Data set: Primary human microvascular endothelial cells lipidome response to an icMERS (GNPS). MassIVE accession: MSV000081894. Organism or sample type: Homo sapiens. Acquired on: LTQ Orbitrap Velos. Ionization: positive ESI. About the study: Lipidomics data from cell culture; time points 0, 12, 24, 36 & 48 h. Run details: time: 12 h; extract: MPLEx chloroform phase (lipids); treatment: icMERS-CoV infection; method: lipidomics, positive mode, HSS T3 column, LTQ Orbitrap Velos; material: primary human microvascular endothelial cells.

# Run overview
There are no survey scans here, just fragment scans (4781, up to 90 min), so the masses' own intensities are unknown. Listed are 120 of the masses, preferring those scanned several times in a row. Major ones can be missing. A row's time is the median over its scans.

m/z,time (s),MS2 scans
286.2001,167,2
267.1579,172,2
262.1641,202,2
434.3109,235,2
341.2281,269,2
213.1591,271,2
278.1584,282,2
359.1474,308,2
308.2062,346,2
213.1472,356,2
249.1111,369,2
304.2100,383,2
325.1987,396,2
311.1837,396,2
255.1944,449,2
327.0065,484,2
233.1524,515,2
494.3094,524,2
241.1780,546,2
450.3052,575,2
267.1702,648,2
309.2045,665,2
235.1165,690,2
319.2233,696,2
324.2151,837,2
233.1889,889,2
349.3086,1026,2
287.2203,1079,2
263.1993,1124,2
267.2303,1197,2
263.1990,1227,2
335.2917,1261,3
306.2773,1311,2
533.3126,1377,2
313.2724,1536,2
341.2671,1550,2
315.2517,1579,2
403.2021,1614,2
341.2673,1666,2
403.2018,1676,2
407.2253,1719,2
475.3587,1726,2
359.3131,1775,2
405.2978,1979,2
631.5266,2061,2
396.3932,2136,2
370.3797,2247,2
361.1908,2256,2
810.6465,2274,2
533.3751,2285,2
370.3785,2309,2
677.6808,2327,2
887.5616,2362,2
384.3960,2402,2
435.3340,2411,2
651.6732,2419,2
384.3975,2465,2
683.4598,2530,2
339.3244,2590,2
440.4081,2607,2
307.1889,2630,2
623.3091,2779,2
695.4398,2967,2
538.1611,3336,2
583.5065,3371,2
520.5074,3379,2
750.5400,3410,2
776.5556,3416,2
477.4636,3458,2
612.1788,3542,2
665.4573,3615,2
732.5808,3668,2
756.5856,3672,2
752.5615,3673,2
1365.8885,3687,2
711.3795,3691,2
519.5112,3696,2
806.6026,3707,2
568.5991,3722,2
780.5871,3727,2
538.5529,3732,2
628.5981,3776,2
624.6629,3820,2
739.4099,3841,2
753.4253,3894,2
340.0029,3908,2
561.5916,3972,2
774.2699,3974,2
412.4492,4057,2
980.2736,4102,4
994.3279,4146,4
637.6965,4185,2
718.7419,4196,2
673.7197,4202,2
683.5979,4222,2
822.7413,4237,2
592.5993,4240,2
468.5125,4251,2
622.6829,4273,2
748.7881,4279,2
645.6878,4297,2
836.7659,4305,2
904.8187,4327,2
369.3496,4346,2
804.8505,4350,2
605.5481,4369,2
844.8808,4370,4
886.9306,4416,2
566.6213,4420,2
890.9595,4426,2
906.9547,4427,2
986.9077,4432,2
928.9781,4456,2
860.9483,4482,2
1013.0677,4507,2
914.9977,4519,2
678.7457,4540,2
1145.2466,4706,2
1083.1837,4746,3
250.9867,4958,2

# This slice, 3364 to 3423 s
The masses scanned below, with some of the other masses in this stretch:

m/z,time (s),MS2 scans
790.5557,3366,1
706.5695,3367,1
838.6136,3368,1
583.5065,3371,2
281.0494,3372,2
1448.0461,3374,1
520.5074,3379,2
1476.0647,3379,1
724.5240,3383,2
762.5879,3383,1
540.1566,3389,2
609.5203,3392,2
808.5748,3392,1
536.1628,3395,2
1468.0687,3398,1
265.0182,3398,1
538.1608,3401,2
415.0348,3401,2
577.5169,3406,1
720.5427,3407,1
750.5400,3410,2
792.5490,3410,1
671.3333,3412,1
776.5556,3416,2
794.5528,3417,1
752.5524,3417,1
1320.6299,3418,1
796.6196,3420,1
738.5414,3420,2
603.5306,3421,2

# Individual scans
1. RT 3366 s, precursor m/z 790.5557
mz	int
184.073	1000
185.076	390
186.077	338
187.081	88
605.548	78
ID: C42H81NO10P+; most likely C42H80NO10P as [M+H]+. No structure assigned. A better scan would help confirm this. Confidence 0.87.
Assigned peaks:
  605.548 C39H73O4+
  184.073 C5H15NO4P+

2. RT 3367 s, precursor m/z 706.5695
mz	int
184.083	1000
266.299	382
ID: Best ion formula, uncertain: C39H81NO7P+. A better scan would help confirm this.

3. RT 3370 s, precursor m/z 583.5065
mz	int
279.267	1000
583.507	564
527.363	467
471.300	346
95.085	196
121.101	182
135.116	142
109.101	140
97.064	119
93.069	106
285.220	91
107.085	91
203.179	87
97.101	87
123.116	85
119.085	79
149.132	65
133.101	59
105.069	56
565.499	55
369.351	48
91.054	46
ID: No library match. No confident formula. By mass alone: 149.132 C11H17+, 135.116 C10H15+, 133.101 C10H13+, 123.116 C9H15+, 121.101 C9H13+, 119.085 C9H11+, 109.101 C8H13+, 107.085 C8H11+, 105.069 C8H9+, 97.101 C7H13+, 95.085 C7H11+, 93.069 C7H9+.

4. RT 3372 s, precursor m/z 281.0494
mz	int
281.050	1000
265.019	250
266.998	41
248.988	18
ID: Best ion formula, uncertain: C13H14ClN2OS+. Confidence 0.58.
Assigned peaks:
  281.050 C13H14ClN2OS+ precursor
  265.019 C12H10ClN2OS+ (loss of CH4)

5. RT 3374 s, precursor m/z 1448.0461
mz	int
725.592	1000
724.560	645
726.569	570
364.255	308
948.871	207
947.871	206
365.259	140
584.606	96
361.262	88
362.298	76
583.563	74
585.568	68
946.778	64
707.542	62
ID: Ion formula C82H149N2O14P2+; adduct and structure open. This ion alone may not settle the call. Much of the strong signal is not assigned to this ion.

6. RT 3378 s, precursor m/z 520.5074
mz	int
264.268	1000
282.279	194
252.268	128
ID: [M+H-H2O]+ of Cer 18:1;O2/16:0, C34H67NO3 (rule-based lipid annotation).
Assigned peaks:
  282.279 C18H36NO+
  264.268 C18H34N+
  252.268 C17H34N+

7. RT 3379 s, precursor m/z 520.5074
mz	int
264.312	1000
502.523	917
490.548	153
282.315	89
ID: Ion formula C34H66NO2+; adduct and structure open. A better scan would help confirm this. Much of the strong signal is not assigned to this ion.

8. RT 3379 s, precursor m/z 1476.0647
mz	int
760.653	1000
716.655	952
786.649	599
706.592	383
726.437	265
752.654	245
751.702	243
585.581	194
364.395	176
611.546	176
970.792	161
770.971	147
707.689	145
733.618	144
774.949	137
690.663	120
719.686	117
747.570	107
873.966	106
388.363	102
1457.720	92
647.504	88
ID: Best ion formula, uncertain: C84H153N2O14P2+. This ion alone may not settle the call. Much of the strong signal is not assigned to this ion.

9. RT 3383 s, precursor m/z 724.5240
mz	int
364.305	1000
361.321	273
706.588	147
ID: Ion formula C41H75NO7P+; adduct and structure open. A better scan would help confirm this.

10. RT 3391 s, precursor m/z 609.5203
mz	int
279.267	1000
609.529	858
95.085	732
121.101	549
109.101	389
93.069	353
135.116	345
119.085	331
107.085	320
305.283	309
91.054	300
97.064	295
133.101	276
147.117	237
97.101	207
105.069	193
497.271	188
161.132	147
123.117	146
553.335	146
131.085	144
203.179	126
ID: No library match. Formula candidates: C41H69O3+, score 0.60. The first would be C41H68O3 as [M+H]+. Assuming C41H69O3+: assigned ions: 305.283 C21H37O+, 279.267 C19H35O+, 203.179 C15H23+, 161.132 C12H17+, 147.117 C11H15+, 135.116 C10H15+, 133.101 C10H13+, 131.085 C10H11+, 123.117 C9H15+, 121.101 C9H13+, 119.085 C9H11+, 109.101 C8H13+, 107.085 C8H11+, 105.069 C8H9+, 97.101 C7H13+, 97.064 C6H9O+, 95.085 C7H11+, 93.069 C7H9+, 91.054 C7H7+.

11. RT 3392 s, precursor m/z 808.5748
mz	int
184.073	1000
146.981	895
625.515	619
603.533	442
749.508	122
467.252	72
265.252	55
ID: Best ion formula, uncertain: C44H84NNaO8P+. A better scan would help confirm this. Confidence 0.70.
Assigned peaks:
  749.508 C41H75NaO8P+ (loss of C3H9N)
  467.252 C23H41NaO6P+
  265.252 C18H33O+
  146.981 C2H5NaO4P+

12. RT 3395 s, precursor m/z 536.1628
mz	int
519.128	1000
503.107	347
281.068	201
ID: Likely siloxane background ion. A better scan would help confirm this. Confidence 0.93.

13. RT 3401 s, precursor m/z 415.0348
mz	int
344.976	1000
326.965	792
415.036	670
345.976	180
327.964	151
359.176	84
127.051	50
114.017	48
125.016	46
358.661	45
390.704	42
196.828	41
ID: Likely inorganic or metal-containing ion. Confidence 0.80.

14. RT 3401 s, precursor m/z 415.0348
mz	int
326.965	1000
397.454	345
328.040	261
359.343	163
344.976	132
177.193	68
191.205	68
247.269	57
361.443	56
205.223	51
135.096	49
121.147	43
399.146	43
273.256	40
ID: Likely inorganic or metal-containing ion. A better scan would help confirm this. Confidence 0.78.

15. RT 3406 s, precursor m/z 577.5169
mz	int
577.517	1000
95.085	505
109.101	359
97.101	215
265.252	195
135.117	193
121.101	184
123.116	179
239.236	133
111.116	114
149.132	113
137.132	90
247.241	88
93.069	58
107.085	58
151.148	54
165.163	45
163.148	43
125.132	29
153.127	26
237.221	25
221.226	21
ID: Ion formula C37H69O4+; adduct and structure open. Confidence 1.00.
Assigned peaks:
  577.517 C37H69O4+ precursor
  265.252 C18H33O+
  247.241 C18H31+
  239.236 C16H31O+
  237.221 C16H29O+
  221.226 C16H29+
  165.163 C12H21+
  163.148 C12H19+
  153.127 C10H17O+
  151.148 C11H19+
  149.132 C11H17+
  137.132 C10H17+
  135.117 C10H15+
  125.132 C9H17+
  123.116 C9H15+
  121.101 C9H13+
  111.116 C8H15+
  109.101 C8H13+
  107.085 C8H11+
  97.101 C7H13+
  95.085 C7H11+
  93.069 C7H9+

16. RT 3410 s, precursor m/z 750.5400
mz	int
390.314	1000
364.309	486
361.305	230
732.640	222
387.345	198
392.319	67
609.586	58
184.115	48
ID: Best ion formula, uncertain: C43H77NO7P+. A better scan would help confirm this. Confidence 0.71.
Assigned peaks:
  390.314 C28H40N+
  387.345 C23H47O4+

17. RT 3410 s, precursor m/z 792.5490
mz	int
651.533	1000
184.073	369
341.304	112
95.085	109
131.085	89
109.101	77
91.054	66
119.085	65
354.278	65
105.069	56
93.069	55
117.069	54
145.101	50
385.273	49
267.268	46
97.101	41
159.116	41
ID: Ion formula C45H79NO8P+; adduct and structure open. Confidence 1.00.
Assigned peaks:
  651.533 C43H71O4+
  385.273 C25H37O3+
  354.278 C24H36NO+
  341.304 C21H41O3+
  267.268 C18H35O+
  184.073 C5H15NO4P+
  159.116 C12H15+
  145.101 C11H13+
  131.085 C10H11+
  119.085 C9H11+
  117.069 C9H9+
  109.101 C8H13+
  105.069 C8H9+
  97.101 C7H13+
  95.085 C7H11+
  93.069 C7H9+
  91.054 C7H7+

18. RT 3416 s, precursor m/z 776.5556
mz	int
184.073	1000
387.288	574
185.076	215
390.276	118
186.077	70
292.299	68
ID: Ion formula C45H79NO7P+; adduct and structure open. Confidence 1.00.
Assigned peaks:
  387.288 C25H39O3+
  292.299 C20H38N+
  184.073 C5H15NO4P+

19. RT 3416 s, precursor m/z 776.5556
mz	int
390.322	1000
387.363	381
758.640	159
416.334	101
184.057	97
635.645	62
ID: Best ion formula, uncertain: C45H79NO7P+.

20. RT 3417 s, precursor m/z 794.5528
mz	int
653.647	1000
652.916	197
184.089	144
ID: Best ion formula, uncertain: C45H79NO8P+. What was isolated is the M+2 isotope of that ion.

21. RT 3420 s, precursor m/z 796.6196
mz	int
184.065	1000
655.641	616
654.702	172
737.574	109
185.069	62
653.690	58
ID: Best ion formula, uncertain: C46H87NO7P+. A better scan would help confirm this.

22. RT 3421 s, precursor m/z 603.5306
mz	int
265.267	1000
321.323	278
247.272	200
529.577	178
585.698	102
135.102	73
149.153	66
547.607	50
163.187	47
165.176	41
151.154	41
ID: Ion formula C39H71O4+; adduct and structure open. A better scan would help confirm this.

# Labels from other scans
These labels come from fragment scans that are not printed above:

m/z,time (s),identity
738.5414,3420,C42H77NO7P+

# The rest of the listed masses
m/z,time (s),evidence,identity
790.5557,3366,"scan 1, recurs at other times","probably C42H80NO10P [M+H]+ (perhaps background, or a peak's tail)"
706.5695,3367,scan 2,tentatively C39H81NO7P+
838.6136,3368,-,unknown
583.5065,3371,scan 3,unknown
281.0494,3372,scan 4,tentatively C13H14ClN2OS+
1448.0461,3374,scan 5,probably C82H149N2O14P2+ (the spectrum may be mixed)
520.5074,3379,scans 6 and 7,"Cer 18:1;O2/16:0, C34H67NO3 [M+H-H2O]+"
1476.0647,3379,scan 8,tentatively C84H153N2O14P2+ (the spectrum may be mixed)
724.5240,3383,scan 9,probably C41H75NO7P+
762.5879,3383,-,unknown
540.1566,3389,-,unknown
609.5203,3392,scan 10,unknown
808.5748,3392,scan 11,tentatively C44H84NNaO8P+
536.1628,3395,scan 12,probably a siloxane background ion
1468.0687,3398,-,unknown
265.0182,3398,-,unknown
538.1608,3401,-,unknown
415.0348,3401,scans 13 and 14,probably an inorganic or metal-containing ion
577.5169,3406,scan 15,C37H69O4+
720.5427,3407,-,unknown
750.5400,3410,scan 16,tentatively C43H77NO7P+
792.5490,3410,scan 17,C45H79NO8P+
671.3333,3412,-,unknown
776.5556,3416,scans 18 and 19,C45H79NO7P+
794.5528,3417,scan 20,perhaps an isotope peak of C45H79NO8P+
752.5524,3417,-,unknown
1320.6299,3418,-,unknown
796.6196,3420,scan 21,tentatively C46H87NO7P+
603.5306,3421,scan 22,probably C39H71O4+